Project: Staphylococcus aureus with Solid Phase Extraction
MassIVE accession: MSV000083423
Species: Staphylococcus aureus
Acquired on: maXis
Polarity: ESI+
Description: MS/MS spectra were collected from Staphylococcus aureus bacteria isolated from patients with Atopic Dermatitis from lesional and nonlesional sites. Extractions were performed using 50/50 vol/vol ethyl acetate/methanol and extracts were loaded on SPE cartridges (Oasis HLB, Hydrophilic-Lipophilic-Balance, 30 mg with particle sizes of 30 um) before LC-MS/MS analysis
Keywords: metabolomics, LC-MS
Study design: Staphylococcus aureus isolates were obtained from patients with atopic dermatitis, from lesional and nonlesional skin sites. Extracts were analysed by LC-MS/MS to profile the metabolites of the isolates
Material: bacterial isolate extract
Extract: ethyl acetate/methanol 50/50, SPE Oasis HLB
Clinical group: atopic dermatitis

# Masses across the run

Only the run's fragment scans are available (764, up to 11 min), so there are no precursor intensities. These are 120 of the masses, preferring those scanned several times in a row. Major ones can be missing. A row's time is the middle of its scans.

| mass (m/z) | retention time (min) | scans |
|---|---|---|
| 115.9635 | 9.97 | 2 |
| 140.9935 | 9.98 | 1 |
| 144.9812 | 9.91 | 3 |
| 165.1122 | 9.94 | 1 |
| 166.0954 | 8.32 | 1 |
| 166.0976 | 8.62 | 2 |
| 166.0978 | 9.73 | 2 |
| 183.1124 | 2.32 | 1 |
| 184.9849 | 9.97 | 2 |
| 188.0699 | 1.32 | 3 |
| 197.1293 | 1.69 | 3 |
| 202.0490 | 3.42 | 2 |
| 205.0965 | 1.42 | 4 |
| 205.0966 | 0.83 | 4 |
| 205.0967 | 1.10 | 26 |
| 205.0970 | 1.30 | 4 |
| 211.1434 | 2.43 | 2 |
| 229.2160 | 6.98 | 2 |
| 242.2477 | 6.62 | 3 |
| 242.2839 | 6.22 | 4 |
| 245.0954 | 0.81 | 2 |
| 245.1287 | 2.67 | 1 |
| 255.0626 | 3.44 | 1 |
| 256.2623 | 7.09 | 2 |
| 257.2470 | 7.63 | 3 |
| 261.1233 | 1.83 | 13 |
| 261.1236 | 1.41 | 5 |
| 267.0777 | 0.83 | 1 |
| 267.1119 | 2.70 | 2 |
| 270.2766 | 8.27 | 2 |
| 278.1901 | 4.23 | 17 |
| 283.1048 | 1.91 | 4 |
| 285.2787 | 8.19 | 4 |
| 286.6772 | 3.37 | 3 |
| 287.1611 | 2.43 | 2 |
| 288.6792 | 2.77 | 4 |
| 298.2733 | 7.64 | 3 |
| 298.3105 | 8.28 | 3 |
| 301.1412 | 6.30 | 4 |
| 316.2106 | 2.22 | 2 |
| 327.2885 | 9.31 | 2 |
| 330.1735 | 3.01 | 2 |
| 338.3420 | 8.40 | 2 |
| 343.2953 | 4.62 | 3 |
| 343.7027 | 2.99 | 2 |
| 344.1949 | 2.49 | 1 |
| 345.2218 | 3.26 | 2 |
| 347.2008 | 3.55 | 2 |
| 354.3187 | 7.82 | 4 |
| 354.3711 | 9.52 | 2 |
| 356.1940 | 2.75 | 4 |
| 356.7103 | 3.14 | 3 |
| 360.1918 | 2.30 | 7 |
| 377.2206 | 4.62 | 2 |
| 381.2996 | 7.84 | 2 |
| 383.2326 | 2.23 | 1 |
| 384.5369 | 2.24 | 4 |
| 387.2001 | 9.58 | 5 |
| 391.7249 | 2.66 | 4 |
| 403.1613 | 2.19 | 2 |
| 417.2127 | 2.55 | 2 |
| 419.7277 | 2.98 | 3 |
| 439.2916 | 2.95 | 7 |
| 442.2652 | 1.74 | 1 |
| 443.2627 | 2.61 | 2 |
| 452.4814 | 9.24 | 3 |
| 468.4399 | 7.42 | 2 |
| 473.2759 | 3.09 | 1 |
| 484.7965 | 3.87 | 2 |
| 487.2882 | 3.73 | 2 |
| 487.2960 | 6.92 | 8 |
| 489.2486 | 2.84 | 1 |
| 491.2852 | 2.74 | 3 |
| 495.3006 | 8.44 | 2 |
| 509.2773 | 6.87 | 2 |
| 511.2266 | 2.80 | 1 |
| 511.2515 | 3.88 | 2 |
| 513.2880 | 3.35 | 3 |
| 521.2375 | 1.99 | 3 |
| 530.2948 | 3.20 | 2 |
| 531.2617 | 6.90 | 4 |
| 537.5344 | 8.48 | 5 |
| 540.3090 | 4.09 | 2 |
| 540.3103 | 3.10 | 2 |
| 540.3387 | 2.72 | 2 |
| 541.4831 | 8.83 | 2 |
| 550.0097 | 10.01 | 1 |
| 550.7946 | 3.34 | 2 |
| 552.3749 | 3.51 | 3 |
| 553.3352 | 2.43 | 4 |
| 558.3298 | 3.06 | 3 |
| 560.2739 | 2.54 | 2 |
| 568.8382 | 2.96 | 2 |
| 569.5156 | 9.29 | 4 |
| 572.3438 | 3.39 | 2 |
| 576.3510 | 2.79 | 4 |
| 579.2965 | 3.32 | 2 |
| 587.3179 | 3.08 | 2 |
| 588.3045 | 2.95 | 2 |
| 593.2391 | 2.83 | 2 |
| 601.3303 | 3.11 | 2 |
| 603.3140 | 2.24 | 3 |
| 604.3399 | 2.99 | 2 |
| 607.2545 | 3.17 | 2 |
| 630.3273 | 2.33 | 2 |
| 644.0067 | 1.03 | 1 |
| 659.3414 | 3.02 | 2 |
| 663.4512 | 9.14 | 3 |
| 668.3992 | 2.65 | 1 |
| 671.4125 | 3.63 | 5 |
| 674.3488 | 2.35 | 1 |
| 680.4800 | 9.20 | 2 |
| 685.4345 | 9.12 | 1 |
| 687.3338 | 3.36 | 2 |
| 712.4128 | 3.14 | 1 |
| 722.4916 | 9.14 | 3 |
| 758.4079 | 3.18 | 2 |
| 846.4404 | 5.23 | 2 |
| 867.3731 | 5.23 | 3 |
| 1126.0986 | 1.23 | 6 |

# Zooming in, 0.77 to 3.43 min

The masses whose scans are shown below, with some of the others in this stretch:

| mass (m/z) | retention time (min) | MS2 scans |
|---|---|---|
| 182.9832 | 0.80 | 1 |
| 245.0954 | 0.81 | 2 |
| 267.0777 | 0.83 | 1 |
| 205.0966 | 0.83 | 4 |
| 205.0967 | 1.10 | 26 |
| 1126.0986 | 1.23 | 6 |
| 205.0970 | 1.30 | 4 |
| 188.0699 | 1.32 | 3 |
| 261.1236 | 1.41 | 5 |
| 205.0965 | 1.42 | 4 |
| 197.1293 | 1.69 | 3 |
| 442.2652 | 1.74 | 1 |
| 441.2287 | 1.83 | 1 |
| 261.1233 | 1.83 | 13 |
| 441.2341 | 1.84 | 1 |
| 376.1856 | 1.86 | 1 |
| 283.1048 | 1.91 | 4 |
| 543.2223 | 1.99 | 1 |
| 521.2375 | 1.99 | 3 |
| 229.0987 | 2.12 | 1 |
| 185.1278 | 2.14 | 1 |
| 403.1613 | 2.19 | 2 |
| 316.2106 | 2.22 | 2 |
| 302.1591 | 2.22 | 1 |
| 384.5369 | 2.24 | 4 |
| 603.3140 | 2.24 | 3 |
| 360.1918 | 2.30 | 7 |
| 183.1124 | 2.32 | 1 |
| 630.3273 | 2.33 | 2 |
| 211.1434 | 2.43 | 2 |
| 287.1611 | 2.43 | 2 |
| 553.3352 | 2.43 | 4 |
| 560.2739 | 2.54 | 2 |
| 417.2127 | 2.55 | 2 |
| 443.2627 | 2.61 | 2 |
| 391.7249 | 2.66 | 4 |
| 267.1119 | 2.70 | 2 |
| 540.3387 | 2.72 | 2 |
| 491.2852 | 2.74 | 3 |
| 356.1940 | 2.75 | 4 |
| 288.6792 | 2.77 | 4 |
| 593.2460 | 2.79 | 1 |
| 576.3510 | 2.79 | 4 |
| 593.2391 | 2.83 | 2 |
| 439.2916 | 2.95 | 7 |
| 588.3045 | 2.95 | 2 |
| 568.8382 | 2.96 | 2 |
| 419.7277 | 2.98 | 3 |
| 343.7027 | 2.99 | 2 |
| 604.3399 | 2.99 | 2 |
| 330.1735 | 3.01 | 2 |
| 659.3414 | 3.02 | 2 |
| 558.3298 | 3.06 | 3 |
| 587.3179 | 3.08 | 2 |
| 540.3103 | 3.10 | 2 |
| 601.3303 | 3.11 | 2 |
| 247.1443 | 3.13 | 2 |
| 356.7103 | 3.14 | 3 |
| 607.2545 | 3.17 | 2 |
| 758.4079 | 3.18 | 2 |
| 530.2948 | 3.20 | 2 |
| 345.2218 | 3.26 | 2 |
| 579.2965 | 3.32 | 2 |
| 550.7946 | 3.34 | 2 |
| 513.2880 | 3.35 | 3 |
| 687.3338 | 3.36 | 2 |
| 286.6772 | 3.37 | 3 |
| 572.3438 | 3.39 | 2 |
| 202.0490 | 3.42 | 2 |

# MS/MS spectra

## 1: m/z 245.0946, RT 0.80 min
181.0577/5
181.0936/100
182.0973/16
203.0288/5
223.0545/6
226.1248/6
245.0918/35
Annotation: Best ion formula, uncertain: C10H17N2O3S+. A better scan would help confirm this.

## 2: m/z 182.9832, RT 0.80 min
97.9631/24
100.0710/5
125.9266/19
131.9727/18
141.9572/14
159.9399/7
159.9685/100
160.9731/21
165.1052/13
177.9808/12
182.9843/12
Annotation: Likely inorganic or metal-containing ion. (p = 0.80)

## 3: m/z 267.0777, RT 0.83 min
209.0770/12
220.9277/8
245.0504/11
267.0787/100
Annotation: Best ion formula, uncertain: C10H16N2NaO3S+. This ion alone may not settle the call.

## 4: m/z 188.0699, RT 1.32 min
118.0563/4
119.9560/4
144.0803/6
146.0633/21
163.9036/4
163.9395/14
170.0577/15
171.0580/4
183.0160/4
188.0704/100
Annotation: Composition C11H10NO2+; not identified further.

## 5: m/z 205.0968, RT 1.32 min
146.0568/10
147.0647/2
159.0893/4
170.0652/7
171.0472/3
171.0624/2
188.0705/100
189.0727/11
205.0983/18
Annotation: Likely Tryptophan, NC(Cc1c[nH]c2ccccc12)C(=O)O (C11H12N2O2, [M+H]+). (p = 0.79). Class: Indoles and derivatives. A better scan would help confirm this.
Fragment ions:
- 205.0983: C11H13N2O2+ (precursor)
- 188.0705: C11H10NO2+ (NH3 lost)
- 159.0893: C10H11N2+ tryptophan immonium
Ranked candidates for C11H12N2O2 [M+H]+:
- Tryptophan, NC(Cc1c[nH]c2ccccc12)C(=O)O, p=0.79
- none of these, p=0.21

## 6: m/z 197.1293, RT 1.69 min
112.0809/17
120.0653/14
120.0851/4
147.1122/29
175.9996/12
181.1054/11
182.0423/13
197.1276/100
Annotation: Best ion formula, uncertain: C10H17N2O2+. A better scan would help confirm this.

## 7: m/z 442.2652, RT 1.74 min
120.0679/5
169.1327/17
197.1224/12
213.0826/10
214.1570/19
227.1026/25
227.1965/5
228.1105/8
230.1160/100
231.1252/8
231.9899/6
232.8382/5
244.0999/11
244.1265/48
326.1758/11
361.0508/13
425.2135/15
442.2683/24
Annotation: Likely formula C20H35N5O6 ([M+H]+, ion C20H36N5O6+). A better scan would help confirm this. (p = 0.75).
Fragment ions:
- 442.2683: C20H36N5O6+ (precursor)
- 230.1160: C14H16NO2+
- 227.1026: C10H15N2O4+
- 214.1570: C15H20N+
- 213.0826: C4H13N4O6+
- 197.1224: C5H17N4O4+
- 169.1327: C9H17N2O+
Ranked candidates for C20H35N5O6 [M+H]+:
- CCC(C)C(N)C(=O)NC(C(=O)N1CCCC1C(=O)NC(CC(N)=O)C(=O)O)C(C)C (in silico), p=0.08
- CC(C)CC(N)C(=O)NC(C(=O)N1CCCC1C(=O)NC(CC(N)=O)C(=O)O)C(C)C (in silico), p=0.04
- none of these, p=0.88

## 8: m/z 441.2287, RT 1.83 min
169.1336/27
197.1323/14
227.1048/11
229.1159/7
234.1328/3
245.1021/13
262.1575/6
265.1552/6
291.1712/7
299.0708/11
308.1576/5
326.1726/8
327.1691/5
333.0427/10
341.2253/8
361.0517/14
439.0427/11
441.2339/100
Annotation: Likely formula C20H32N4O7 ([M+H]+, ion C20H33N4O7+). A better scan would help confirm this. (p = 0.85).
Fragment ions:
- 441.2339: C20H33N4O7+ (precursor)
- 327.1691: C19H23N2O3+
- 308.1576: C15H22N3O4+
- 291.1712: C16H23N2O3+
- 262.1575: C19H20N+
- 245.1021: C11H17O6+
- 234.1328: C10H20NO5+
- 227.1048: C15H15O2+
- 197.1323: C15H17+
- 169.1336: C9H17N2O+

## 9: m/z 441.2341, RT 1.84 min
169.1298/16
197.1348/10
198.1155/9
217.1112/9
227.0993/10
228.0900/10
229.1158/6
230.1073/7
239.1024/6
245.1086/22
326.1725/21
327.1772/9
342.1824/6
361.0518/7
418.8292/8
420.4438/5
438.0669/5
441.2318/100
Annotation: Likely formula C20H32N4O7 ([M+H]+, ion C20H33N4O7+). A better scan would help confirm this. (p = 0.87).
Fragment ions:
- 441.2318: C20H33N4O7+ (precursor)
- 342.1824: C19H24N3O3+
- 245.1086: C5H17N4O7+
- 239.1024: C11H15N2O4+

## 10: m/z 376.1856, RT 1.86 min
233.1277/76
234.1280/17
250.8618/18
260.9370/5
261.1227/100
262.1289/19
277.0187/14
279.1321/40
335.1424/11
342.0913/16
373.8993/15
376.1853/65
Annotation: Tentatively Pro-Tyr-Pro, O=C(NC(Cc1ccc(O)cc1)C(=O)N1CCCC1C(=O)O)C1CCCN1 or a related isomer (C19H25N3O5, [M+H]+). (p = 0.50).
Fragment ions:
- 376.1853: C19H26N3O5+ (precursor)
- 279.1321: C14H19N2O4+ (C5H7NO lost)
- 261.1227: C14H17N2O3+
- 234.1280: C17H16N+
- 233.1277: C13H17N2O2+
Ranked candidates for C19H25N3O5 [M+H]+:
- Pro-Tyr-Pro, O=C(NC(Cc1ccc(O)cc1)C(=O)N1CCCC1C(=O)O)C1CCCN1, p=0.34
- NC(Cc1ccc(OC(=O)C2CCCN2)cc1)C(=O)OC(=O)C1CCCN1, p=0.18
- Tyr-Pro-Pro, NC(Cc1ccc(O)cc1)C(=O)N1CCCC1C(=O)N1CCCC1C(=O)O, p=0.03
- none of these, p=0.45

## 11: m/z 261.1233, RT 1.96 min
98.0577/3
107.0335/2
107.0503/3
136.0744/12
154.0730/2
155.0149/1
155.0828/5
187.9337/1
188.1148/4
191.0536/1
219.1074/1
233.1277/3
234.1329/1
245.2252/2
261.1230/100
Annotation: Tentatively cyclo(tyrosyl-prolyl), O=C1NC(Cc2ccc(O)cc2)C(=O)N2CCCC12 or a related isomer (C14H16N2O3, [M+H]+). A better scan would help confirm this. (p = 0.55).
Fragment ions:
- 261.1230: C14H17N2O3+ (precursor)
- 233.1277: C13H17N2O2+ (CO lost)
- 136.0744: C8H10NO+
- 107.0503: C7H7O+
Ranked candidates for C14H16N2O3 [M+H]+:
- cyclo(tyrosyl-prolyl), O=C1NC(Cc2ccc(O)cc2)C(=O)N2CCCC12, p=0.35
- none of these, p=0.65

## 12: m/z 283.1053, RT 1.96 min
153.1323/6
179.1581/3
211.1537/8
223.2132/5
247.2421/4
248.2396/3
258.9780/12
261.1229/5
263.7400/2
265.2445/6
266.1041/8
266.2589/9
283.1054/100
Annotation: Appears at about the same time as scan 11, and the two masses fit one molecule, C14H16N2O3, as [M+H]+ there and [M+Na]+ here. The ion is then C14H16N2NaO3+.

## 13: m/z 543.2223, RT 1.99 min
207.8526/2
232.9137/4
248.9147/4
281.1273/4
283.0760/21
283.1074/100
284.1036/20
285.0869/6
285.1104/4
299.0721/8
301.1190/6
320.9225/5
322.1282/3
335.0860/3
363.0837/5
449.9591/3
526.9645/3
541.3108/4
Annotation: Composition C28H32N4NaO6+; not identified further. (p = 0.98)

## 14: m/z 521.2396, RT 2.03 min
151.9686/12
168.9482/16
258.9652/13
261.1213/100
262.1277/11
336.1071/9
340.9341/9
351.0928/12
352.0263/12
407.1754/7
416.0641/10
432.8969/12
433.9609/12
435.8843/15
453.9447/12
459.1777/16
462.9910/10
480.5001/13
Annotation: Composition C28H33N4O6+; not identified further. A better scan would help confirm this.

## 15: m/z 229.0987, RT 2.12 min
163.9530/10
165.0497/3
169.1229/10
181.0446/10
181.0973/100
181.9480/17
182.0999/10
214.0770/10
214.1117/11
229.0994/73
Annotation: Likely formula C10H16N2O2S ([M+H]+, ion C10H17N2O2S+). A better scan would help confirm this. (p = 0.90).
Fragment ions:
- 229.0994: C10H17N2O2S+ (precursor)
- 181.0973: C9H13N2O2+ (CH4S lost)
- 169.1229: C10H17O2+ (N2S lost)
Ranked candidates for C10H16N2O2S [M+H]+:
- cyclo(methionylpropyl), CSCCC1NC(=O)C2CCCN2C1=O, p=0.23
- none of these, p=0.77

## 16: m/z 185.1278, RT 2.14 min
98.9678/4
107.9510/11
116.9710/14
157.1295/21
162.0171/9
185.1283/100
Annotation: Best ion formula, uncertain: C9H17N2O2+. A better scan would help confirm this.

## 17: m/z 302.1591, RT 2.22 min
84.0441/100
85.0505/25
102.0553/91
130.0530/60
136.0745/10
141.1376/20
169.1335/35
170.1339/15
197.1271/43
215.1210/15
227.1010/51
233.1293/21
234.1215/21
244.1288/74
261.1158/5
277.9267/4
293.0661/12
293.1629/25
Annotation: Best ion formula, uncertain: C14H24NO6+.

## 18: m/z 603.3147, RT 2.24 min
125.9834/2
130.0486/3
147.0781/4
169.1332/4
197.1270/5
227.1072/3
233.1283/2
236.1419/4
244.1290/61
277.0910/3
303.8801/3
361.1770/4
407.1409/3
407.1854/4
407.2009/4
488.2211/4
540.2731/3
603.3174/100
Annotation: [M+H]+ of C29H42N6O8; probably CC(C)C(N)C(=O)N1CCCC1C(=O)NC(Cc1ccc(O)cc1)C(=O)N1CCCC1C(=O)NC(CCC(N)=O)C(=O)O or a near isomer. (p = 0.73). Class: Polypeptides.
Fragment ions:
- 407.1409: C19H23N2O8+
- 244.1290: C10H18N3O4+
- 236.1419: C17H18N+
- 197.1270: C10H17N2O2+
- 169.1332: C9H17N2O+
- 130.0486: C5H8NO3+

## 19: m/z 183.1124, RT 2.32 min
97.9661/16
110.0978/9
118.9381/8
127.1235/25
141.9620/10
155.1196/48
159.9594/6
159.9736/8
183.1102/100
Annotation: Best ion formula, uncertain: C9H15N2O2+.

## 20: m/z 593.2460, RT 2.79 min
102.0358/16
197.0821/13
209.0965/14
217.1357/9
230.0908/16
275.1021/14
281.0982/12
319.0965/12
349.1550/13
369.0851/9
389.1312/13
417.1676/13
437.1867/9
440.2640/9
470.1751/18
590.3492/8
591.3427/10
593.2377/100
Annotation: Formula C33H34F2N2O6 ([M+H]+), rings plus double bonds: 17. No structure assigned.
Fragment ions:
- 593.2377: C33H35F2N2O6+ (precursor)
- 102.0358: C4H5FNO+

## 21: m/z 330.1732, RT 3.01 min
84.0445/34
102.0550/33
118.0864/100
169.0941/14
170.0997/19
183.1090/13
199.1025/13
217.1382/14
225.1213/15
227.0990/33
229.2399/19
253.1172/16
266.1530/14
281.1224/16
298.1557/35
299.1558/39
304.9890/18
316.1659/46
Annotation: Low-mass fragments fit 118.0864 C5H12NO2+, 102.0550 C4H8NO2+, 84.0445 C4H6NO+. Ranked ion formulas (unconfirmed): C16H28NO4S+ 0.27.

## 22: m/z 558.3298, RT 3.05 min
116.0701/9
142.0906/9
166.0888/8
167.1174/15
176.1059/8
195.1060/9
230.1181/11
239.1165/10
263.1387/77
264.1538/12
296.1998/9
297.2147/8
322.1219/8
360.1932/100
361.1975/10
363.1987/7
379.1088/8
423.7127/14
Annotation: Tentatively CC(C)C(N)C(=O)NC(C(=O)N1CCCC1C(=O)N1CCCC1C(=O)NC(Cc1ccccc1)C(=O)O)C(C)C or a related isomer (C29H43N5O6, [M+H]+). (p = 0.62). Class: Polypeptides. A better scan would help confirm this.
Fragment ions:
- 363.1987: C18H27N4O4+
- 360.1932: C19H26N3O4+
- 296.1998: C20H26NO+
- 264.1538: C10H22N3O5+
- 263.1387: C14H19N2O3+
- 239.1165: C15H15N2O+
- 230.1181: C14H16NO2+
- 195.1060: C5H15N4O4+
- 176.1059: C11H14NO+
- 167.1174: C9H15N2O+
- 116.0701: C5H10NO2+

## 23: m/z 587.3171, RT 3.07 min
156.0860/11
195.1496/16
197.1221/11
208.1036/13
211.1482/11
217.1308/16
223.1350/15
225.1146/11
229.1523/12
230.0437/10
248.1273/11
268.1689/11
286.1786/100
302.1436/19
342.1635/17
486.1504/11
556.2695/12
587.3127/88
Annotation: Likely formula C29H42N6O7 ([M+H]+, ion C29H43N6O7+). (p = 0.92). Class: Polypeptides. A better scan would help confirm this.
Fragment ions:
- 587.3127: C29H43N6O7+ (precursor)
- 556.2695: C28H38N5O7+ (CH5N lost)
- 342.1635: C15H24N3O6+
- 302.1436: C11H20N5O5+
- 286.1786: C18H24NO2+
- 268.1689: C18H22NO+
- 248.1273: C14H18NO3+
- 208.1036: C5H14N5O4+
- 197.1221: C5H17N4O4+
- 195.1496: C11H19N2O+
- 156.0860: C5H10N5O+

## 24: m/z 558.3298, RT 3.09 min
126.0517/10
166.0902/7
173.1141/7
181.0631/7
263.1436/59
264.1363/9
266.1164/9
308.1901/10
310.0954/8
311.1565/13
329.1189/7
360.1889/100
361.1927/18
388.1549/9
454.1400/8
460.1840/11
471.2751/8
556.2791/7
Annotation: Tentatively CC(C)C(N)C(=O)NC(C(=O)N1CCCC1C(=O)N1CCCC1C(=O)NC(Cc1ccccc1)C(=O)O)C(C)C or a related isomer (C29H43N5O6, [M+H]+). (p = 0.62). Class: Polypeptides. A better scan would help confirm this.
Fragment ions:
- 311.1565: C15H23N2O5+
- 308.1901: C11H26N5O5+
- 266.1164: C17H16NO2+
- 263.1436: C19H19O+
- 181.0631: C13H9O+

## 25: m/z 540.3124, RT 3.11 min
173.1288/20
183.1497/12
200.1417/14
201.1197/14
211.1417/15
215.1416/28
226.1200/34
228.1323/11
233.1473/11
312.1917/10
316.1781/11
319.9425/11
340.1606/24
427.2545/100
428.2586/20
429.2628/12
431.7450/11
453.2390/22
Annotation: Best ion formula, uncertain: C29H42N5O5+. This ion alone may not settle the call. (p = 0.64).
Fragment ions:
- 453.2390: C26H33N2O5+ (C3H9N3 lost)
- 427.2545: C25H35N2O4+
- 233.1473: C10H21N2O4+
- 228.1323: C10H18N3O3+
- 215.1416: C15H19O+
- 200.1417: C14H18N+
- 183.1497: C10H19N2O+
- 173.1288: C8H17N2O2+

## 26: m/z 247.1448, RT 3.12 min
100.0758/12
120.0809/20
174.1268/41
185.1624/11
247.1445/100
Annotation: Best ion formula, uncertain: C14H19N2O2+. A better scan would help confirm this. (p = 0.87).
Fragment ions:
- 247.1445: C14H19N2O2+ (precursor)
- 174.1268: C12H16N+ (C2H3NO2 lost)
- 120.0809: C8H10N+
- 100.0758: C5H10NO+

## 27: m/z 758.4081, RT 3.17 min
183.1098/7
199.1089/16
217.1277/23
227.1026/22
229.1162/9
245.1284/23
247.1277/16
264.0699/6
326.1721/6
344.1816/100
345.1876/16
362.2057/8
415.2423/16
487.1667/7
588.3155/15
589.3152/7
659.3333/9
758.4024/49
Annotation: Likely formula C37H55N7O10 ([M+H]+, ion C37H56N7O10+). (p = 0.82). Class: Carboxylic acids and derivatives. A better scan would help confirm this.
Fragment ions:
- 487.1667: C24H27N2O9+
- 245.1284: C14H17N2O2+
- 217.1277: C8H17N4O3+
- 183.1098: C4H15N4O4+
Ranked candidates for C37H55N7O10 [M+H]+:
- CC(NC(=O)C(N)C(C)C)C(=O)N1CCCC1C(=O)NC(Cc1ccccc1)C(=O)N1CCCC1C(=O)NC(CCC(=O)O)C(=O)NC(C(=O)O)C(C)C (in silico), p=0.18
- none of these, p=0.82

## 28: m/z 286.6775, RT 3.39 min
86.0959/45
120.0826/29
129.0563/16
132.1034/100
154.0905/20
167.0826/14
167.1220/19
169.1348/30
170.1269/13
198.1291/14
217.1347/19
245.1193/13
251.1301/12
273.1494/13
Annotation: Low-mass fragments fit 86.0959 C5H12N+.

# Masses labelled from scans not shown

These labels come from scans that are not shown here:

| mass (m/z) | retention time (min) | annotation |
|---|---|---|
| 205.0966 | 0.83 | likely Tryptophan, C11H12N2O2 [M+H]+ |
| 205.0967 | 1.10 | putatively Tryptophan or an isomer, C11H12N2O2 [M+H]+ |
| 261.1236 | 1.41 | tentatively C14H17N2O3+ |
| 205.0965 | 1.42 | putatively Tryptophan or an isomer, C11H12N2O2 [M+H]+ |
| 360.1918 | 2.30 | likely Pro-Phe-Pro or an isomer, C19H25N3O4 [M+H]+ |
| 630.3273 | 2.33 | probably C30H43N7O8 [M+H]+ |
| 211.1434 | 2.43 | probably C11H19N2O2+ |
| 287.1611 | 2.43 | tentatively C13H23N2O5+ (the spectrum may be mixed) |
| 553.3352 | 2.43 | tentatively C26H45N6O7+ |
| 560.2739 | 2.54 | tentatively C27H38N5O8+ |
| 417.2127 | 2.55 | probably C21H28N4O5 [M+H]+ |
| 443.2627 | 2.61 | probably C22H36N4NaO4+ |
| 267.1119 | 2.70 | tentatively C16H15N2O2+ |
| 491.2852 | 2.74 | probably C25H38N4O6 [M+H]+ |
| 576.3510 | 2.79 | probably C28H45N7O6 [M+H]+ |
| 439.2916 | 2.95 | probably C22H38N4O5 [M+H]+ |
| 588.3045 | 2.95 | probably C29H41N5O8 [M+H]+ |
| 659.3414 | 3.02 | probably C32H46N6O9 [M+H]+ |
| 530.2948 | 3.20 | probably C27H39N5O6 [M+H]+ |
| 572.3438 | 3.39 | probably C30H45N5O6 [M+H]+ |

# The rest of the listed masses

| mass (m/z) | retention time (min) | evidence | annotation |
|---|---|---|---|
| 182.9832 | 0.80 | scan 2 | probably an inorganic or metal-containing ion |
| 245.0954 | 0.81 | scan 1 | tentatively C10H17N2O3S+ |
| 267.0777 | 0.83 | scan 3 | tentatively C10H16N2NaO3S+ |
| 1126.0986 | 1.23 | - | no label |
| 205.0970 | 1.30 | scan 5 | likely Tryptophan, C11H12N2O2 [M+H]+ |
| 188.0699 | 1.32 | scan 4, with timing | probably [M+H-NH3]+ of the molecule that gives 205.0970 (likely Tryptophan) |
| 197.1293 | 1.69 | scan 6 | tentatively C10H17N2O2+ |
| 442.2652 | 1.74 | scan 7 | probably C20H35N5O6 [M+H]+ |
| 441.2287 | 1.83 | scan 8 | probably C20H32N4O7 [M+H]+ |
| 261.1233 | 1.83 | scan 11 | tentatively cyclo(tyrosyl-prolyl) or an isomer, C14H16N2O3 [M+H]+ |
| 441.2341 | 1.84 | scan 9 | probably C20H32N4O7 [M+H]+ |
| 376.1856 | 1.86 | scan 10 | tentatively Pro-Tyr-Pro or an isomer, C19H25N3O5 [M+H]+ |
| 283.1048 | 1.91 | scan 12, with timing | probably [M+Na]+ of the molecule that gives 261.1233 (tentatively cyclo(tyrosyl-prolyl) or an isomer) |
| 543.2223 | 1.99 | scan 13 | C28H32N4NaO6+ |
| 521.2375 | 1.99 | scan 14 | probably C28H33N4O6+ |
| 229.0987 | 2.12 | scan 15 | probably C10H16N2O2S [M+H]+ |
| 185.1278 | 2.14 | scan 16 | tentatively C9H17N2O2+ |
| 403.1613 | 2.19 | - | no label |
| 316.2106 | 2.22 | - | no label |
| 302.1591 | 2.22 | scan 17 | tentatively C14H24NO6+ |
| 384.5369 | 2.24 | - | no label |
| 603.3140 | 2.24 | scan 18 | likely CC(C)C(N)C(=O)N1CCCC1C(=O)NC(Cc1ccc(O)cc1)C(=O)N1CCCC1C(=O)NC(CCC(N)=O)C(=O)O or an isomer, C29H42N6O8 [M+H]+ |
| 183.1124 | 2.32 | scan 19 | tentatively C9H15N2O2+ |
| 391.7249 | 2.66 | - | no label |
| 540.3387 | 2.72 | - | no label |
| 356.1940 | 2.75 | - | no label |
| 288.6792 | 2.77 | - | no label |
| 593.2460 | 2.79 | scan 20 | probably C33H34F2N2O6 [M+H]+ |
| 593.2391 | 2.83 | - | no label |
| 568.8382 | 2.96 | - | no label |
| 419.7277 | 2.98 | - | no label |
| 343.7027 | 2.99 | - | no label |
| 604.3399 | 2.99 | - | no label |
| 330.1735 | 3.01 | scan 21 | no label |
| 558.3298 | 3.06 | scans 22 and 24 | tentatively CC(C)C(N)C(=O)NC(C(=O)N1CCCC1C(=O)N1CCCC1C(=O)NC(Cc1ccccc1)C(=O)O)C(C)C or an isomer, C29H43N5O6 [M+H]+ |
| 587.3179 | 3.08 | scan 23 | probably C29H42N6O7 [M+H]+ |
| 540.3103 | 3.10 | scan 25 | tentatively C29H42N5O5+ |
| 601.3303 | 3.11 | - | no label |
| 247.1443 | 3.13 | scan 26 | tentatively C14H19N2O2+ |
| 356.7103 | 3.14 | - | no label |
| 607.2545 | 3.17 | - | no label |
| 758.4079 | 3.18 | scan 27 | probably C37H55N7O10 [M+H]+ |
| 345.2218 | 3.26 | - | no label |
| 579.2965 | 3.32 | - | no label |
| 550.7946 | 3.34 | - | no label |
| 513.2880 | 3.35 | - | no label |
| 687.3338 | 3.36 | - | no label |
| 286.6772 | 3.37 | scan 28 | no label |
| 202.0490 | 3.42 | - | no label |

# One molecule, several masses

- At 1.30 min, 2 masses probably come from one molecule, likely Tryptophan (C11H12N2O2): 205.0970 [M+H]+ and 188.0699 [M+H-NH3]+.
- At 1.83 min, 2 masses probably come from one molecule, tentatively cyclo(tyrosyl-prolyl) or an isomer (C14H16N2O3): 261.1233 [M+H]+ and 283.1048 [M+Na]+.